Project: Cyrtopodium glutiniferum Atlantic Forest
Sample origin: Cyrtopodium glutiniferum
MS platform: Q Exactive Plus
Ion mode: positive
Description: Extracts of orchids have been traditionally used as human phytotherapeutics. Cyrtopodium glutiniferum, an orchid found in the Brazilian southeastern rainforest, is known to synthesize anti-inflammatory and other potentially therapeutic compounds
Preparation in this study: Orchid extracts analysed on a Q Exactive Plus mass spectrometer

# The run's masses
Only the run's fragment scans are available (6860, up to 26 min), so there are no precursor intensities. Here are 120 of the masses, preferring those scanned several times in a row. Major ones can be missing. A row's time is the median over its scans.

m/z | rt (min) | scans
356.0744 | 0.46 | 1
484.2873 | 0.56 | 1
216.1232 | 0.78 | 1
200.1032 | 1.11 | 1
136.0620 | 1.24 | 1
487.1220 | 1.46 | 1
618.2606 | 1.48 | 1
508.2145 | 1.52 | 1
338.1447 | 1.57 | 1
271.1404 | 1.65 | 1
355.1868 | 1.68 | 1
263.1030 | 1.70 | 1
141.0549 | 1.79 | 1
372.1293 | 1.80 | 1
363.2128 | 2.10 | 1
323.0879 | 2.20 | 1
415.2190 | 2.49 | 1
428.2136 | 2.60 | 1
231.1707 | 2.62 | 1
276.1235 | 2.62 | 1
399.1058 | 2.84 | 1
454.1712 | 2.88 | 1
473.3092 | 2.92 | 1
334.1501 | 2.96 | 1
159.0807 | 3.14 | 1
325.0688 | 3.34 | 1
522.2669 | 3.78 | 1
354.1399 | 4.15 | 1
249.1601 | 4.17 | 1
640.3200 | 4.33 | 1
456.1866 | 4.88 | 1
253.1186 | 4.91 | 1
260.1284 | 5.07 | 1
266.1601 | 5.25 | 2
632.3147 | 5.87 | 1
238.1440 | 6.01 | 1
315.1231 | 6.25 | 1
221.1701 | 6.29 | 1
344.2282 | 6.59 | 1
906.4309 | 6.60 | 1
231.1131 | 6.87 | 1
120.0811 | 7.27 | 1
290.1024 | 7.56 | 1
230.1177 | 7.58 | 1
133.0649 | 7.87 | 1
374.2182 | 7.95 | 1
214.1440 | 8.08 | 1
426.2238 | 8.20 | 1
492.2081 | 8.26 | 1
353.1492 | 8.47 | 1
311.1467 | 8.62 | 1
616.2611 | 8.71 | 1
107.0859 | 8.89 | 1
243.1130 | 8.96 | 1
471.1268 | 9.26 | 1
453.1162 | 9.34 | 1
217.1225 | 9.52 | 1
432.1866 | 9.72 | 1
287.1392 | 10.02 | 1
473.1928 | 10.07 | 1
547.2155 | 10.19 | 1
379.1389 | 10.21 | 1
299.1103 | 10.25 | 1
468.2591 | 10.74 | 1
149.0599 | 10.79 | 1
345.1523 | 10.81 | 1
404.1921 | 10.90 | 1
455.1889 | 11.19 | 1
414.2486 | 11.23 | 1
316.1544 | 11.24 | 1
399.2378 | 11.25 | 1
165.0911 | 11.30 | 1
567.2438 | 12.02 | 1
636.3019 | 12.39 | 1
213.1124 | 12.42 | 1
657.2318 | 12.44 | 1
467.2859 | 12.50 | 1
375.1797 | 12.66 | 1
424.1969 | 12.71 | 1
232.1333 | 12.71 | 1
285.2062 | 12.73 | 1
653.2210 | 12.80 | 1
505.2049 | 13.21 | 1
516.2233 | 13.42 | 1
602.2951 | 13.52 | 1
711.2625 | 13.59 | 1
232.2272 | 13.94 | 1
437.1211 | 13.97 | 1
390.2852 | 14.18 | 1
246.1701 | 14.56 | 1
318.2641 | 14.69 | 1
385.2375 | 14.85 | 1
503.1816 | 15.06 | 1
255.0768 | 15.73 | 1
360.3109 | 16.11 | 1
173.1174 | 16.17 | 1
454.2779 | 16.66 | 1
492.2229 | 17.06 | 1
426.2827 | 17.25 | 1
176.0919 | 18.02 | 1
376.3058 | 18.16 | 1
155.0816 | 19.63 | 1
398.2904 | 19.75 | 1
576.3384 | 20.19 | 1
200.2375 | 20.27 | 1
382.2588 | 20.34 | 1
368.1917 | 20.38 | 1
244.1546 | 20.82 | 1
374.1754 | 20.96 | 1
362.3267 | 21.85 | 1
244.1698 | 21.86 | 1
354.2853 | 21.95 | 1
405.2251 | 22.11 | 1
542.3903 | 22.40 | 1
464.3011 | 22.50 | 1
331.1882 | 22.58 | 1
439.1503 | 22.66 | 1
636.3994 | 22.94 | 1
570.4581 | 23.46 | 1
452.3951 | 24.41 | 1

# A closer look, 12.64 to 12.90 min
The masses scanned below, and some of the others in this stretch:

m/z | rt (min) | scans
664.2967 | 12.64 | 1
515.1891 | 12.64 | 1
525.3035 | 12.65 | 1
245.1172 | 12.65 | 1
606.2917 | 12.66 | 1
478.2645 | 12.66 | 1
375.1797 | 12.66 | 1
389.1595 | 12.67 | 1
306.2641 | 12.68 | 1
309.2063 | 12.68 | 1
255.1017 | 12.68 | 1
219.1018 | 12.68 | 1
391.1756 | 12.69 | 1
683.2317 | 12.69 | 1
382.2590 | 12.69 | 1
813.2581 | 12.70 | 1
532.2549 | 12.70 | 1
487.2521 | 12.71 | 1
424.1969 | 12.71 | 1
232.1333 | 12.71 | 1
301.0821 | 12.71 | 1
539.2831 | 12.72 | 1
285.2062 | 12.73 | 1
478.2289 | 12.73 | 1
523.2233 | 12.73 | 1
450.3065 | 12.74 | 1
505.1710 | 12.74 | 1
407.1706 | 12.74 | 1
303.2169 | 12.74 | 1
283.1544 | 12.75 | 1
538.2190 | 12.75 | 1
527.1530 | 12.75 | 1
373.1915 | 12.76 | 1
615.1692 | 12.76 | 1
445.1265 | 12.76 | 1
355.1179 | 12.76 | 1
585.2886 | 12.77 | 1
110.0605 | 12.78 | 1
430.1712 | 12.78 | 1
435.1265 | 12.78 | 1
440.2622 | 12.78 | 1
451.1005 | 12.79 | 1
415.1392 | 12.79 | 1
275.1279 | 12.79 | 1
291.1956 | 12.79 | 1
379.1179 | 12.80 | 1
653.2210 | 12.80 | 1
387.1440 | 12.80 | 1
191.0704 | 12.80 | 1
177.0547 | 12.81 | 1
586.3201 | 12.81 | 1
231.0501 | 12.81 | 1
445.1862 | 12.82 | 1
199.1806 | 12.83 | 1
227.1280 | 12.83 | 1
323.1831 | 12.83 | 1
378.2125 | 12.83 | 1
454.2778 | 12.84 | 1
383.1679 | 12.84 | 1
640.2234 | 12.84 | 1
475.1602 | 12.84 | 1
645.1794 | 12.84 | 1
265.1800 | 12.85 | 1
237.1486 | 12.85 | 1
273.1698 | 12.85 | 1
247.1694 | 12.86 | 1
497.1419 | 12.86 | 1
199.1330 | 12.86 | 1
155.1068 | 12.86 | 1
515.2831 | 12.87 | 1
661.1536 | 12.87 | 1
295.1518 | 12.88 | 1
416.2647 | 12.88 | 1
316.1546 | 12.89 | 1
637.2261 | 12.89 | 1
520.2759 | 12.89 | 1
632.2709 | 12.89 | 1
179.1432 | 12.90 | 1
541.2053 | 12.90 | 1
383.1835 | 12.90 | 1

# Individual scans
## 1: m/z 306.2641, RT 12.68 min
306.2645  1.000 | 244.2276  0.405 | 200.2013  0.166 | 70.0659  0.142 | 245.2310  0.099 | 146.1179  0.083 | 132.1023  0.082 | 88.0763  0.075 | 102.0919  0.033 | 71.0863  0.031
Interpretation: Composition C16H36NO4+; not identified further.
Assigned peaks:
  m/z 306.2645 precursor
  m/z 244.2276 C14H30NO2+ (loss of C2H6O2)
  m/z 200.2013 C12H26NO+
  m/z 146.1179 C7H16NO2+
  m/z 132.1023 C6H14NO2+
  m/z 102.0919 C5H12NO+
  m/z 88.0763 C4H10NO+
  m/z 71.0863 C5H11+
  m/z 70.0659 C4H8N+

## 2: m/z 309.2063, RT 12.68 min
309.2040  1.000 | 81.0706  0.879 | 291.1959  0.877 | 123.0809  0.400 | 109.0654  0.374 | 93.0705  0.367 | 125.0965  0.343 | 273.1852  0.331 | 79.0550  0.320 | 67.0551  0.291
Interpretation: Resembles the [M+H-2H2O]+ spectrum of FA 18:2;O3 (m/z 293.2111); the precursor differs by +O. Ion formula C18H29O4+. The formula is firmer than the structure.
Assigned peaks:
  m/z 309.2040 precursor
  m/z 291.1959 C18H27O3+ (loss of H2O)
  m/z 273.1852 C18H25O2+ (loss of 2 H2O)
  m/z 125.0965 C8H13O+
  m/z 123.0809 C8H11O+
  m/z 109.0654 C7H9O+
  m/z 93.0705 C7H9+
  m/z 81.0706 C6H9+
  m/z 79.0550 C6H7+
  m/z 67.0551 C5H7+

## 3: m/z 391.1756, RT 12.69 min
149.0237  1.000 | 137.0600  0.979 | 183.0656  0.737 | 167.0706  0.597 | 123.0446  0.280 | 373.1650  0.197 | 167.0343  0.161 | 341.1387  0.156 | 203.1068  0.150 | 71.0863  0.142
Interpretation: C21H27O7+; most likely C21H26O7 as [M+H]+. No structure assigned.
Assigned peaks:
  m/z 373.1650 C21H25O6+ (loss of H2O)
  m/z 203.1068 C13H15O2+
  m/z 183.0656 C9H11O4+
  m/z 167.0706 C9H11O3+
  m/z 167.0343 C8H7O4+
  m/z 149.0237 C8H5O3+
  m/z 137.0600 C8H9O2+
  m/z 123.0446 C7H7O2+
  m/z 71.0863 C5H11+

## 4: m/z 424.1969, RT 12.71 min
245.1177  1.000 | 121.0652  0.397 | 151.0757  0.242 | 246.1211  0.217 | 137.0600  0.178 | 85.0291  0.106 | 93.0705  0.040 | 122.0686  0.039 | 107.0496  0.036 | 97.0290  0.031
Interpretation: C21H30NO8+; most likely C21H26O8 as [M+NH4]+. No structure assigned.
Assigned peaks:
  m/z 245.1177 C15H17O3+
  m/z 151.0757 C9H11O2+
  m/z 137.0600 C8H9O2+
  m/z 121.0652 C8H9O+
  m/z 85.0291 C4H5O2+

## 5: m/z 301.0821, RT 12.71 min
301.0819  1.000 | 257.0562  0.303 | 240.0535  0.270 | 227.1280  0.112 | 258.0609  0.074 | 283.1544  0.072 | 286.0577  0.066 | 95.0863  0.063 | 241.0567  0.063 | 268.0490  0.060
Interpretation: C15H13N2O5+; most likely C15H12N2O5 as [M+H]+. No structure assigned.
Ranked candidates for C15H12N2O5 [M+H]+:
  COc1cc2nc3ccc(C(=O)O)cn3c(=O)c2cc1OC, p=10%
  not listed, p=90%
Assigned peaks:
  m/z 301.0819 precursor
  m/z 268.0490 C14H8N2O4+•
  m/z 257.0562 C13H9N2O4+ (loss of C2H4O)
  m/z 240.0535 C13H8N2O3+•

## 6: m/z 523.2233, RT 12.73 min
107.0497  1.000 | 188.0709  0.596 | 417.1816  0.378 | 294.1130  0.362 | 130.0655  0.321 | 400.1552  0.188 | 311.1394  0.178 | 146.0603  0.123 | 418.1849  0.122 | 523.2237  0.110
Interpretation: C32H31N2O5+; most likely C32H30N2O5 as [M+H]+. No structure assigned.
Assigned peaks:
  m/z 523.2237 precursor
  m/z 417.1816 C25H25N2O4+
  m/z 400.1552 C25H22NO4+
  m/z 311.1394 C18H19N2O3+
  m/z 294.1130 C18H16NO3+
  m/z 188.0709 C11H10NO2+
  m/z 146.0603 C9H8NO+
  m/z 130.0655 C9H8N+
  m/z 107.0497 C7H7O+

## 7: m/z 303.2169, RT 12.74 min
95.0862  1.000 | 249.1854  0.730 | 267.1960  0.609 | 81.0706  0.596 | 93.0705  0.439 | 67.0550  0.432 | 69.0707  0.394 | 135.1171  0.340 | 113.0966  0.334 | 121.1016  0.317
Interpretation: C16H31O5+; most likely C16H30O5 as [M+H]+. No structure assigned.
Assigned peaks:
  m/z 267.1960 C16H27O3+ (loss of 2 H2O)
  m/z 249.1854 C16H25O2+ (loss of 3 H2O)
  m/z 135.1171 C10H15+
  m/z 121.1016 C9H13+
  m/z 113.0966 C7H13O+
  m/z 95.0862 C7H11+
  m/z 93.0705 C7H9+
  m/z 81.0706 C6H9+
  m/z 69.0707 C5H9+
  m/z 67.0550 C5H7+

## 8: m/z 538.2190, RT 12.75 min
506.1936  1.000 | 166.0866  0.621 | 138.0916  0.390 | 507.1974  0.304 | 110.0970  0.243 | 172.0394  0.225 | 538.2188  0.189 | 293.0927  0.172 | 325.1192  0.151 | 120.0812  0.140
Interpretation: C28H32N3O8+; most likely C28H31N3O8 as [M+H]+. No structure assigned.
Assigned peaks:
  m/z 538.2188 precursor
  m/z 506.1936 C27H28N3O7+ (loss of CH4O)
  m/z 325.1192 C18H17N2O4+
  m/z 293.0927 C17H13N2O3+
  m/z 172.0394 C10H6NO2+
  m/z 166.0866 C9H12NO2+
  m/z 138.0916 C8H12NO+
  m/z 120.0812 C8H10N+
  m/z 110.0970 C7H12N+

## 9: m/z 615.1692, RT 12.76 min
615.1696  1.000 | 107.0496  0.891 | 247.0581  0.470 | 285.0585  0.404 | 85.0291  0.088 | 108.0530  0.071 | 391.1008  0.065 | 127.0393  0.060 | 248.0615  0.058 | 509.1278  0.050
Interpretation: C28H32NaO14+; most likely C28H32O14 as [M+Na]+. No structure assigned.
Assigned peaks:
  m/z 615.1696 precursor
  m/z 509.1278 C21H26NaO13+
  m/z 391.1008 C17H20NaO9+
  m/z 285.0585 C10H14NaO8+
  m/z 247.0581 C11H12NaO5+
  m/z 127.0393 C6H7O3+
  m/z 107.0496 C7H7O+
  m/z 85.0291 C4H5O2+

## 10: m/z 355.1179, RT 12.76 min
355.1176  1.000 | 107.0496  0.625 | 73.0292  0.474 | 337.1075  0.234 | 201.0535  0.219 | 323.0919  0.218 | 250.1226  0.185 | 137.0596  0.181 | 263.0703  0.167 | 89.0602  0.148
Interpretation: C20H19O6+; most likely C20H18O6 as [M+H]+. No structure assigned.
Assigned peaks:
  m/z 355.1176 precursor
  m/z 337.1075 C20H17O5+ (loss of H2O)
  m/z 323.0919 C19H15O5+ (loss of CH4O)
  m/z 137.0596 C8H9O2+
  m/z 107.0496 C7H7O+
  m/z 89.0602 C4H9O2+
  m/z 73.0292 C3H5O2+

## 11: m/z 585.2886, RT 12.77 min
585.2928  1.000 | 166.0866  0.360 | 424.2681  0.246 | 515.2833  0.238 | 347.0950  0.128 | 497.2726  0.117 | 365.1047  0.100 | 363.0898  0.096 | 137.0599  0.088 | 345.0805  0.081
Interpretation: C27H46NaO12+; most likely C27H46O12 as [M+Na]+. No structure assigned.

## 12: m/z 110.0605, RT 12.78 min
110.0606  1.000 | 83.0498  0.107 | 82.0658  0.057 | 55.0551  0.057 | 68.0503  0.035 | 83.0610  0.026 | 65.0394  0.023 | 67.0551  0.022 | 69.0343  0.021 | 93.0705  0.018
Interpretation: C6H8NO+; most likely C6H7NO as [M+H]+. No structure assigned.
Assigned peaks:
  m/z 110.0606 precursor
  m/z 83.0498 C5H7O+ (loss of HCN)
  m/z 82.0658 C5H8N+ (loss of CO)
  m/z 69.0343 C4H5O+ (loss of C2H3N)
  m/z 68.0503 C4H6N+ (loss of C2H2O)
  m/z 67.0551 C5H7+ (loss of HNCO)
  m/z 65.0394 C5H5+ (loss of CH3NO)
  m/z 55.0551 C4H7+ (loss of C2HNO)

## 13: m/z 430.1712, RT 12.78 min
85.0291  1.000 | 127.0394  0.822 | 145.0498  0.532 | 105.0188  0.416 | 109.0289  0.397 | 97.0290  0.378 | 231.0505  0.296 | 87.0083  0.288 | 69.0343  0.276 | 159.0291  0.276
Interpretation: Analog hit: a known compound | Cc1cc(OC2OC(COC(=O)CC(=O)O)C(O)C(O)C2O)c(C(C)C)cc1O | [M+NH4]+ | delta -2.0157 | -H2. That gives C19H24O10 ([M+NH4]+).
Assigned peaks:
  m/z 231.0505 C9H11O7+
  m/z 159.0291 C6H7O5+
  m/z 145.0498 C6H9O4+
  m/z 127.0394 C6H7O3+
  m/z 109.0289 C6H5O2+
  m/z 105.0188 C3H5O4+
  m/z 97.0290 C5H5O2+
  m/z 87.0083 C3H3O3+
  m/z 85.0291 C4H5O2+
  m/z 69.0343 C4H5O+

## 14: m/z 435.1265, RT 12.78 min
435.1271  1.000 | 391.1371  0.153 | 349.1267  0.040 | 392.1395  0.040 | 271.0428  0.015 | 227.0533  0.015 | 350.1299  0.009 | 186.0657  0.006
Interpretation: Elutes with scan 13, and together they fit one molecule, C19H24O10, as [M+NH4]+ there and [M+Na]+ here. The ion is then C19H24NaO10+.
Ranked candidates for C19H24O10 [M+Na]+:
  C=CCc1ccc(OC2OC(COC(=O)CC(=O)O)C(O)C(O)C2O)c(OC)c1, p=45%
  not listed, p=55%
Assigned peaks:
  m/z 435.1271 precursor
  m/z 391.1371 C18H24NaO8+ (loss of CO2)
  m/z 349.1267 C16H22NaO7+ (loss of C3H2O3)
  m/z 271.0428 C9H12NaO8+
  m/z 227.0533 C8H12NaO6+

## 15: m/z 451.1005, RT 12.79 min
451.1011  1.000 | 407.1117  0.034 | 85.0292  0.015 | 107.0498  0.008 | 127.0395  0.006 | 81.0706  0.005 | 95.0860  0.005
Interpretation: Comes out with scan 13, and the two masses fit one molecule, C19H24O10, as [M+NH4]+ there and [M+K]+ here. Without that clue: Best ion formula, uncertain: C22H20NaO9+. This scan alone may not settle the call.
Assigned peaks:
  m/z 451.1011 precursor
  m/z 407.1117 C21H20NaO7+ (loss of CO2)
  m/z 127.0395 C6H7O3+
  m/z 107.0498 C7H7O+
  m/z 95.0860 C7H11+
  m/z 85.0292 C4H5O2+
  m/z 81.0706 C6H9+

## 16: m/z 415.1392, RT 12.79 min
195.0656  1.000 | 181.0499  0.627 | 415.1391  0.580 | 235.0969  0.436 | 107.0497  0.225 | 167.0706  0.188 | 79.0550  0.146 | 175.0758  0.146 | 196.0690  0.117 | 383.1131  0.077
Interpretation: Composition C22H23O8+; not identified further.
Assigned peaks:
  m/z 415.1391 precursor
  m/z 383.1131 C21H19O7+ (loss of CH4O)
  m/z 235.0969 C13H15O4+
  m/z 195.0656 C10H11O4+
  m/z 181.0499 C9H9O4+
  m/z 175.0758 C11H11O2+
  m/z 167.0706 C9H11O3+
  m/z 107.0497 C7H7O+
  m/z 79.0550 C6H7+

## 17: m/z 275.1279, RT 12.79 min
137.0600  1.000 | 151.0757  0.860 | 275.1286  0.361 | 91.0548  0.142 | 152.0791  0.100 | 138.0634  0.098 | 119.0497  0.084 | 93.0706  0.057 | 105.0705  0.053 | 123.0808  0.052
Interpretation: Composition C16H19O4+; not identified further.
Assigned peaks:
  m/z 275.1286 precursor
  m/z 151.0757 C9H11O2+
  m/z 137.0600 C8H9O2+
  m/z 123.0808 C8H11O+
  m/z 119.0497 C8H7O+
  m/z 105.0705 C8H9+
  m/z 93.0706 C7H9+
  m/z 91.0548 C7H7+

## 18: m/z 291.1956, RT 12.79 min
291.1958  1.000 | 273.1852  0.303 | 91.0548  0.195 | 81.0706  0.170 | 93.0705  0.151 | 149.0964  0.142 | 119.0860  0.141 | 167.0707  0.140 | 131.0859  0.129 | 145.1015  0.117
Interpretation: Level 3: related to the [M+H-H2O]+ ion of FA 18:4+1O, CCC=CCC1C(=O)C=CC1CCCCCCCC(=O)O, with +O (+15.9949 Da). That gives C18H27O3+. The formula is firmer than the structure.
Assigned peaks:
  m/z 291.1958 precursor
  m/z 273.1852 C18H25O2+ (loss of H2O)
  m/z 149.0964 C10H13O+
  m/z 145.1015 C11H13+
  m/z 131.0859 C10H11+
  m/z 119.0860 C9H11+
  m/z 93.0705 C7H9+
  m/z 91.0548 C7H7+
  m/z 81.0706 C6H9+

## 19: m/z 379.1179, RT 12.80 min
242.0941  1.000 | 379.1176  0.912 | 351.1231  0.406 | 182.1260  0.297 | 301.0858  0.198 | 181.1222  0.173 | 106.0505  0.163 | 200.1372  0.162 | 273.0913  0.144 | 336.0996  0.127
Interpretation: Best ion formula, uncertain: C22H19O6+.

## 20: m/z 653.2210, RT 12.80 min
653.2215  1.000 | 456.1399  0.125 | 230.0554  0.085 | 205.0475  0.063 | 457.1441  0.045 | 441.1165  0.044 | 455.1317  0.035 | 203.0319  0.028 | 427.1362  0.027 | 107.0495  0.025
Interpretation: C32H38NaO13+; most likely C32H38O13 as [M+Na]+. No structure assigned.
Ranked candidates for C32H38O13 [M+Na]+:
  COc1cc(C(O)C(CO)Oc2c(OC)cc(C3OCC(C(=O)c4cc(OC)c(O)c(OC)c4)C3CO)cc2OC)ccc1O, p=18%
  not listed, p=82%
Assigned peaks:
  m/z 653.2215 precursor
  m/z 456.1399 C22H25NaO9+•
  m/z 441.1165 C21H22NaO9+
  m/z 230.0554 C11H11NaO4+•
  m/z 205.0475 C9H10NaO4+
  m/z 203.0319 C9H8NaO4+
  m/z 107.0495 C7H7O+

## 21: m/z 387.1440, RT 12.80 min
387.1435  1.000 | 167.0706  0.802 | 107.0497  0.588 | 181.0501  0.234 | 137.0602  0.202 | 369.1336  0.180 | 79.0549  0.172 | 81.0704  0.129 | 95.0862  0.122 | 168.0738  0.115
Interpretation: Best ion formula, uncertain: C21H23O7+. This scan alone may not settle the call.
Assigned peaks:
  m/z 387.1435 precursor
  m/z 181.0501 C9H9O4+
  m/z 167.0706 C9H11O3+
  m/z 137.0602 C8H9O2+
  m/z 107.0497 C7H7O+
  m/z 95.0862 C7H11+
  m/z 81.0704 C6H9+
  m/z 79.0549 C6H7+

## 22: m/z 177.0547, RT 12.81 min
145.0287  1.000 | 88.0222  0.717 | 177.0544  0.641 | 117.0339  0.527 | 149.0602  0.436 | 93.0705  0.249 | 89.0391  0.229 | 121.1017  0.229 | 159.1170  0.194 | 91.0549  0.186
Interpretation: Composition C10H9O3+; not identified further.
Assigned peaks:
  m/z 177.0544 precursor
  m/z 149.0602 C9H9O2+ (loss of CO)
  m/z 145.0287 C9H5O2+ (loss of CH4O)
  m/z 117.0339 C8H5O+ (loss of C2H4O2)
  m/z 93.0705 C7H9+ (loss of C3O3)
  m/z 91.0549 C7H7+ (loss of C3H2O3)
  m/z 89.0391 C7H5+ (loss of C3H4O3)

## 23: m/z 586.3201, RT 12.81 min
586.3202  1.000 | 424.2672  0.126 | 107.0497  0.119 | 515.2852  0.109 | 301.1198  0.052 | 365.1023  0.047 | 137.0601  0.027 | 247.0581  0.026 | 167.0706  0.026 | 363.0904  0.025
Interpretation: By mass alone: 107.0497 C7H7O+.

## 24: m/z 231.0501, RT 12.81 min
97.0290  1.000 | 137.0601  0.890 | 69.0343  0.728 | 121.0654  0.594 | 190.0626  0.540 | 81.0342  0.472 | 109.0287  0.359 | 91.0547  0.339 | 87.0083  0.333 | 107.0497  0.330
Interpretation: Best ion formula, uncertain: C9H11O7+.
Assigned peaks:
  m/z 109.0287 C6H5O2+
  m/z 107.0497 C7H7O+
  m/z 97.0290 C5H5O2+
  m/z 91.0547 C7H7+
  m/z 87.0083 C3H3O3+
  m/z 81.0342 C5H5O+
  m/z 69.0343 C4H5O+

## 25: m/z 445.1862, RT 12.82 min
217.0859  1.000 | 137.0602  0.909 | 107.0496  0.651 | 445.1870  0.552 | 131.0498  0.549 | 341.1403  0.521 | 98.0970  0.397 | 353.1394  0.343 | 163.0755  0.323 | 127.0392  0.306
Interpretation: Best ion formula, uncertain: C24H29O8+.
Assigned peaks:
  m/z 445.1870 precursor
  m/z 353.1394 C21H21O5+ (loss of C3H8O3)
  m/z 341.1403 C20H21O5+
  m/z 217.0859 C13H13O3+
  m/z 163.0755 C10H11O2+
  m/z 137.0602 C8H9O2+
  m/z 131.0498 C9H7O+
  m/z 127.0392 C6H7O3+
  m/z 107.0496 C7H7O+

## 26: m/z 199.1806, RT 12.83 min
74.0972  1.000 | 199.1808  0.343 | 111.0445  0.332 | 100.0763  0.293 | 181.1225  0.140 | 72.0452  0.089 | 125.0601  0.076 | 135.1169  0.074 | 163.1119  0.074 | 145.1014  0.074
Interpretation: C11H23N2O+; most likely C11H22N2O as [M+H]+. No structure assigned.
Ranked candidates for C11H22N2O [M+H]+:
  3-cyclohexyl-1,1-diethylurea, CCN(CC)C(=O)NC1CCCCC1, p=32%
  not listed, p=68%
Assigned peaks:
  m/z 199.1808 precursor
  m/z 135.1169 C10H15+
  m/z 100.0763 C5H10NO+ (loss of C6H13N)
  m/z 74.0972 C4H12N+
  m/z 72.0452 C3H6NO+

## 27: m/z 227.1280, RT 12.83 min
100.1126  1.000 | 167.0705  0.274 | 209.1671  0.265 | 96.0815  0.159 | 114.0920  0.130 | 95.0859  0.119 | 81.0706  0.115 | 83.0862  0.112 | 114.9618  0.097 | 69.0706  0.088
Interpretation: C12H19O4+; most likely C12H18O4 as [M+H]+. No structure assigned.

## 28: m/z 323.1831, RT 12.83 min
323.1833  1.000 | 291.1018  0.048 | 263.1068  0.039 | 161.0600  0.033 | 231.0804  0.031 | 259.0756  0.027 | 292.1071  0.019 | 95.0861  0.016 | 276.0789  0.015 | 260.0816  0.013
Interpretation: Best ion formula, uncertain: C16H28NaO5+. This ion alone may not settle the call.

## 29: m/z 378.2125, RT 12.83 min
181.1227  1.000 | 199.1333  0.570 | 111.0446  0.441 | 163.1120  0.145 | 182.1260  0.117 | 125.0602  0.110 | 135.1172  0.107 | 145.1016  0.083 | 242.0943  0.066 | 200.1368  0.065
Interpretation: C17H32NO8+; most likely C17H28O8 as [M+NH4]+. No structure assigned.
Assigned peaks:
  m/z 199.1333 C11H19O3+
  m/z 181.1227 C11H17O2+
  m/z 163.1120 C11H15O+
  m/z 145.1016 C11H13+
  m/z 135.1172 C10H15+
  m/z 125.0602 C7H9O2+
  m/z 111.0446 C6H7O2+

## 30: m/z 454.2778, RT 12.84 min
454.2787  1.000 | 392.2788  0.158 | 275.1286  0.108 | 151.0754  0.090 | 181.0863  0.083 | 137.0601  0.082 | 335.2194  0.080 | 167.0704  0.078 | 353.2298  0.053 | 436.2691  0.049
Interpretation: C22H41NNaO7+; most likely C22H41NO7 as [M+Na]+. No structure assigned.
Assigned peaks:
  m/z 454.2787 precursor
  m/z 436.2691 C22H39NNaO6+ (loss of H2O)
  m/z 392.2788 C21H39NNaO4+ (loss of CH2O3)
  m/z 181.0863 C10H13O3+
  m/z 167.0704 C9H11O3+
  m/z 151.0754 C9H11O2+
  m/z 137.0601 C8H9O2+

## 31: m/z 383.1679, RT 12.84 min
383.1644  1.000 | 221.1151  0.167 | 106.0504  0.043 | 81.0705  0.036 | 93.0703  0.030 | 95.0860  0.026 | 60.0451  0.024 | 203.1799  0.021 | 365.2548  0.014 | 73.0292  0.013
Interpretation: Elutes with scan 29, and together they fit one molecule, C17H28O8, as [M+NH4]+ there and [M+Na]+ here. Without that clue: Losses from the precursor: C6H10O5 to 221.1151. By mass alone: 106.0504 C3H8NO3+, 95.0860 C7H11+, 93.0703 C7H9+, 81.0705 C6H9+, 73.0292 C3H5O2+, 60.0451 C2H6NO+.

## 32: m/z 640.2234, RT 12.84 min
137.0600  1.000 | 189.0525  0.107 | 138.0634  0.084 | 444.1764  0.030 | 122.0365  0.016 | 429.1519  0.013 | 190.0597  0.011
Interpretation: C29H38NO15+; most likely C29H34O15 as [M+NH4]+. No structure assigned. This ion alone may not settle the call.
Assigned peaks:
  m/z 137.0600 C8H9O2+

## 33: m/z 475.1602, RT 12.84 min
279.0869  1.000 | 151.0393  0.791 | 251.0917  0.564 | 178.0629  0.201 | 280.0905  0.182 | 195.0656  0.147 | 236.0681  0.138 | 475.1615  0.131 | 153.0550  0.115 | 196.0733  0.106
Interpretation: Best ion formula, uncertain: C24H27O10+.
Assigned peaks:
  m/z 475.1615 precursor
  m/z 279.0869 C14H15O6+
  m/z 251.0917 C13H15O5+
  m/z 236.0681 C12H12O5+•
  m/z 196.0733 C10H12O4+•
  m/z 195.0656 C10H11O4+
  m/z 178.0629 C10H10O3+•
  m/z 153.0550 C8H9O3+
  m/z 151.0393 C8H7O3+

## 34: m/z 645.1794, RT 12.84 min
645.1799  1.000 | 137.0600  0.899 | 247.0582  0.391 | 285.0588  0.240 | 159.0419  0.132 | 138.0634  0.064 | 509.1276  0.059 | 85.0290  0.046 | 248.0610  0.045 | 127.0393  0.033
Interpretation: Elutes with scan 32, and together they fit one molecule, C29H34O15, as [M+NH4]+ there and [M+Na]+ here. The ion is then C29H34NaO15+.
Assigned peaks:
  m/z 645.1799 precursor
  m/z 509.1276 C21H26NaO13+
  m/z 285.0588 C10H14NaO8+
  m/z 247.0582 C11H12NaO5+
  m/z 159.0419 C8H8NaO2+
  m/z 137.0600 C8H9O2+
  m/z 85.0290 C4H5O2+

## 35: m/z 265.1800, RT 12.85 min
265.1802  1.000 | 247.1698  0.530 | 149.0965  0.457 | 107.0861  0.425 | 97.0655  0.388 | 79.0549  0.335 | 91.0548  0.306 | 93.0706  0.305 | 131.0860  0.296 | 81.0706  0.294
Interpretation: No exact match. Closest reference: FA 18:2;O3 ([M+H-2H2O]+ 293.2111), shifted by -28.0313 (-C2H4). Ion formula C16H25O3+. Treat the relationship as a lead only.
Assigned peaks:
  m/z 265.1802 precursor
  m/z 247.1698 C16H23O2+ (loss of H2O)
  m/z 149.0965 C10H13O+
  m/z 131.0860 C10H11+
  m/z 107.0861 C8H11+
  m/z 97.0655 C6H9O+
  m/z 93.0706 C7H9+
  m/z 91.0548 C7H7+
  m/z 81.0706 C6H9+
  m/z 79.0549 C6H7+

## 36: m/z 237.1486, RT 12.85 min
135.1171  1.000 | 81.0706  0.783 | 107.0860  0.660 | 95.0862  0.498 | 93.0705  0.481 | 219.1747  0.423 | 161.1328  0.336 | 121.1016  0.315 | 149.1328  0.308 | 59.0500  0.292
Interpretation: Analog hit: FA 12:3 | [M+H]+ | delta +42.0106 | +C2H2O. Ion C14H21O3+, neutral C14H20O3. The link is tentative.
Assigned peaks:
  m/z 149.1328 C11H17+ (loss of C3H4O3)
  m/z 135.1171 C10H15+
  m/z 121.1016 C9H13+
  m/z 107.0860 C8H11+
  m/z 95.0862 C7H11+
  m/z 93.0705 C7H9+
  m/z 81.0706 C6H9+

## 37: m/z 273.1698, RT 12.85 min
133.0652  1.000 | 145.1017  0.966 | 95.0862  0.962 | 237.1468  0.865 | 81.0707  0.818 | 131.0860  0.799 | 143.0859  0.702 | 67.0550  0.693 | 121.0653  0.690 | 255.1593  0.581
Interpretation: Composition C14H25O5+; not identified further.
Assigned peaks:
  m/z 255.1593 C14H23O4+ (loss of H2O)
  m/z 145.1017 C11H13+
  m/z 143.0859 C11H11+
  m/z 133.0652 C9H9O+
  m/z 131.0860 C10H11+
  m/z 121.0653 C8H9O+
  m/z 95.0862 C7H11+
  m/z 81.0707 C6H9+
  m/z 67.0550 C5H7+

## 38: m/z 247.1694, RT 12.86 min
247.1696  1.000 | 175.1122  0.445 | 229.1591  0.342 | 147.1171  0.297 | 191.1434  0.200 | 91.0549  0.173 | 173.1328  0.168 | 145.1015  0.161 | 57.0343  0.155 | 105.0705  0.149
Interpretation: Composition C16H23O2+; not identified further.
Assigned peaks:
  m/z 247.1696 precursor
  m/z 229.1591 C16H21O+ (loss of H2O)
  m/z 191.1434 C13H19O+ (loss of C3H4O)
  m/z 175.1122 C12H15O+ (loss of C4H8O)
  m/z 173.1328 C13H17+ (loss of C3H6O2)
  m/z 147.1171 C11H15+
  m/z 145.1015 C11H13+
  m/z 105.0705 C8H9+
  m/z 91.0549 C7H7+
  m/z 57.0343 C3H5O+

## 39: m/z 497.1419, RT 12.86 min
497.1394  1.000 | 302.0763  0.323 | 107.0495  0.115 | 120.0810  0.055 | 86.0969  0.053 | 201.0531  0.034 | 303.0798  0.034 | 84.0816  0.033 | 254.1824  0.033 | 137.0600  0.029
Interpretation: By mass alone: 120.0810 C8H10N+, 107.0495 C7H7O+, 86.0969 C5H12N+, 84.0816 C5H10N+. Possible markers: 120.0810 (phenylalanine immonium), 86.0969 (leucine or isoleucine immonium).

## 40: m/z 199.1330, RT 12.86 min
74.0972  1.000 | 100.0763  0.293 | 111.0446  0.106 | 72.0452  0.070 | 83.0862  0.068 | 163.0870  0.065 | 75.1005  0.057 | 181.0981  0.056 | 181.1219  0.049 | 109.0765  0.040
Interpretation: C11H19O3+; most likely C11H18O3 as [M+H]+. No structure assigned. Much of the strong signal is not assigned to this ion.

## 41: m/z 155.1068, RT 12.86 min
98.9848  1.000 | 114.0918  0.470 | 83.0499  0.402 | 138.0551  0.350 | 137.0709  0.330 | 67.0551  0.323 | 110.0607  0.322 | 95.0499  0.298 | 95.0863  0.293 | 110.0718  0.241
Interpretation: C9H15O2+; most likely C9H14O2 as [M+H]+. No structure assigned.

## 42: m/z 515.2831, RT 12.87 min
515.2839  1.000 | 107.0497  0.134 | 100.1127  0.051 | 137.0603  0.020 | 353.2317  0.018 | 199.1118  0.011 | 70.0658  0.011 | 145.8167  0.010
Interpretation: Best ion formula, uncertain: C24H44NaO10+. This scan alone may not settle the call.
Assigned peaks:
  m/z 515.2839 precursor
  m/z 353.2317 C18H34NaO5+
  m/z 199.1118 C14H15O+
  m/z 137.0603 C8H9O2+
  m/z 107.0497 C7H7O+

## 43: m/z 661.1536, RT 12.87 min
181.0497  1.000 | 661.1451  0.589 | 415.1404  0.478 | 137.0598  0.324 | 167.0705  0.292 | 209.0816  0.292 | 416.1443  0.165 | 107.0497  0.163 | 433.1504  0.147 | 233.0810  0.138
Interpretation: Elutes with scan 32, and together they fit one molecule, C29H34O15, as [M+NH4]+ there and [M+K]+ here. Without that clue: By mass alone: 107.0497 C7H7O+.

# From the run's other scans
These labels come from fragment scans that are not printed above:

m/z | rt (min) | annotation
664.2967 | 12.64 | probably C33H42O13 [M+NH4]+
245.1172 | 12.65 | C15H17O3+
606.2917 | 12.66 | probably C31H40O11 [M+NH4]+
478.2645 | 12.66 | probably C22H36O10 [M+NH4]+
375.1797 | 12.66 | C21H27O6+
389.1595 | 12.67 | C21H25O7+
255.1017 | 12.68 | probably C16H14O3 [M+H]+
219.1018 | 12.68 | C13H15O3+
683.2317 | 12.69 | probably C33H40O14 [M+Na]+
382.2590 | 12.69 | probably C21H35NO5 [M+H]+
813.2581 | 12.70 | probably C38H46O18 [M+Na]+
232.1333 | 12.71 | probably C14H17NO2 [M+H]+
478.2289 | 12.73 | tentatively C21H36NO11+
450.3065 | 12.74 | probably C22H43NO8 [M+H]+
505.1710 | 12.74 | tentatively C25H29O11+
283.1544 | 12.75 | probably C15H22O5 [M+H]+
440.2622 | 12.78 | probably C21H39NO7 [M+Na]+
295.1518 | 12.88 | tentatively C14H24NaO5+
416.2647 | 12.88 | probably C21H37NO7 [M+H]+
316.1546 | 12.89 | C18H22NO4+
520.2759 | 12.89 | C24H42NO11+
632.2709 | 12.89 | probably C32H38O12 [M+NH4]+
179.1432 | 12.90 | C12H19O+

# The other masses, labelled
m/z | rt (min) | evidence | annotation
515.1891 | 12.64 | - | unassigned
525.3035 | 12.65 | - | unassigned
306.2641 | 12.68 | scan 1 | C16H36NO4+
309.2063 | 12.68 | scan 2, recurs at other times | C18H29O4+ (perhaps background, or a peak's tail)
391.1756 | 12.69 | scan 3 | probably C21H26O7 [M+H]+
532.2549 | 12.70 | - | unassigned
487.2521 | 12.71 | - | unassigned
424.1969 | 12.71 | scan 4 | probably C21H26O8 [M+NH4]+
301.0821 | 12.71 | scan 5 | probably C15H12N2O5 [M+H]+
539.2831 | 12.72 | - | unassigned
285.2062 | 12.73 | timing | probably [M+H-H2O]+ of the molecule that gives 303.2169 (C16H30O5)
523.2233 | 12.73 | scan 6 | probably C32H30N2O5 [M+H]+
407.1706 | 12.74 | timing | probably [M+H]+ of the molecule that gives 424.1969 (C21H26O8)
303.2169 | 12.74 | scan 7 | probably C16H30O5 [M+H]+
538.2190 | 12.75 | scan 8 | probably C28H31N3O8 [M+H]+
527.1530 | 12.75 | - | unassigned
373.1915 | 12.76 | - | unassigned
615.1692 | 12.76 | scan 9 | probably C28H32O14 [M+Na]+
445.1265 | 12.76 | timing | probably [M+K]+ of the molecule that gives 424.1969 (C21H26O8)
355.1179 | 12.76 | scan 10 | probably C20H18O6 [M+H]+
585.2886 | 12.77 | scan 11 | probably C27H46O12 [M+Na]+
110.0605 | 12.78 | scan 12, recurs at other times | probably C6H7NO [M+H]+ (perhaps background, or a peak's tail)
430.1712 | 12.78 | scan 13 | probably C19H24O10 [M+NH4]+
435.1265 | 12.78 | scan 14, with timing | probably [M+Na]+ of the molecule that gives 430.1712 (C19H24O10)
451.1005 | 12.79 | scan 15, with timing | tentatively C22H20NaO9+, though it may just be [M+K]+ of the molecule that gives 430.1712 (C19H24O10)
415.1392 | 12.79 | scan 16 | C22H23O8+
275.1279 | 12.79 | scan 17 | C16H19O4+
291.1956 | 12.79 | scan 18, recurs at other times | C18H27O3+ (perhaps background, or a peak's tail)
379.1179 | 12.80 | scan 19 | tentatively C22H19O6+
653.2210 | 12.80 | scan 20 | probably C32H38O13 [M+Na]+
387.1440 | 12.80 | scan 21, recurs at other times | tentatively C21H23O7+ (perhaps background, or a peak's tail)
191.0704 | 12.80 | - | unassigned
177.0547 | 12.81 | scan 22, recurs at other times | C10H9O3+ (perhaps background, or a peak's tail)
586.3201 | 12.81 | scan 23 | unassigned
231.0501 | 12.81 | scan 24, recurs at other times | tentatively C9H11O7+ (perhaps background, or a peak's tail)
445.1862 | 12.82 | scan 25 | tentatively C24H29O8+
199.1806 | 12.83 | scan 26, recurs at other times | probably C11H22N2O [M+H]+ (perhaps background, or a peak's tail)
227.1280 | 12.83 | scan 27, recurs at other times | probably C12H18O4 [M+H]+ (perhaps background, or a peak's tail)
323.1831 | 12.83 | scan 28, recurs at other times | tentatively C16H28NaO5+ (perhaps background, or a peak's tail)
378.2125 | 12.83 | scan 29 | probably C17H28O8 [M+NH4]+
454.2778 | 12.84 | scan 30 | probably C22H41NO7 [M+Na]+
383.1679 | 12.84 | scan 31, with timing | probably [M+Na]+ of the molecule that gives 378.2125 (C17H28O8)
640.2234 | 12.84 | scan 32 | probably C29H34O15 [M+NH4]+
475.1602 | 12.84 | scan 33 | tentatively C24H27O10+
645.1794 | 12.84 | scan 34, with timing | probably [M+Na]+ of the molecule that gives 640.2234 (C29H34O15)
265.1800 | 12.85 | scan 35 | C16H25O3+
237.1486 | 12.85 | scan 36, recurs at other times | probably C14H20O3 [M+H]+ (perhaps background, or a peak's tail)
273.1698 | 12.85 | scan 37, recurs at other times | C14H25O5+ (perhaps background, or a peak's tail)
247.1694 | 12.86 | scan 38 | C16H23O2+
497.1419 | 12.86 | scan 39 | unassigned
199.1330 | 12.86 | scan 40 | probably C11H18O3 [M+H]+ (the spectrum may be mixed)
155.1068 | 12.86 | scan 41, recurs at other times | probably C9H14O2 [M+H]+ (perhaps background, or a peak's tail)
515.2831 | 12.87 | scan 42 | tentatively C24H44NaO10+
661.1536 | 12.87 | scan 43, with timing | probably [M+K]+ of the molecule that gives 640.2234 (C29H34O15)
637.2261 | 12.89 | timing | probably [M+Na]+ of the molecule that gives 632.2709 (C32H38O12)
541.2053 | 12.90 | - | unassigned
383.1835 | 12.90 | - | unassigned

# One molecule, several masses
- At 12.71 min, 3 masses probably come from one molecule, C21H26O8: 424.1969 [M+NH4]+, 407.1706 [M+H]+ and 445.1265 [M+K]+.
- At 12.74 min, 2 masses probably come from one molecule, C16H30O5: 303.2169 [M+H]+ and 285.2062 [M+H-H2O]+.
- At 12.78 min, 2 masses probably come from one molecule, C19H24O10: 430.1712 [M+NH4]+ and 435.1265 [M+Na]+.
- At 12.83 min, 2 masses probably come from one molecule, C17H28O8: 378.2125 [M+NH4]+ and 383.1679 [M+Na]+.
- At 12.84 min, 3 masses probably come from one molecule, C29H34O15: 640.2234 [M+NH4]+, 645.1794 [M+Na]+ and 661.1536 [M+K]+.
- At 12.89 min, 2 masses probably come from one molecule, C32H38O12: 632.2709 [M+NH4]+ and 637.2261 [M+Na]+.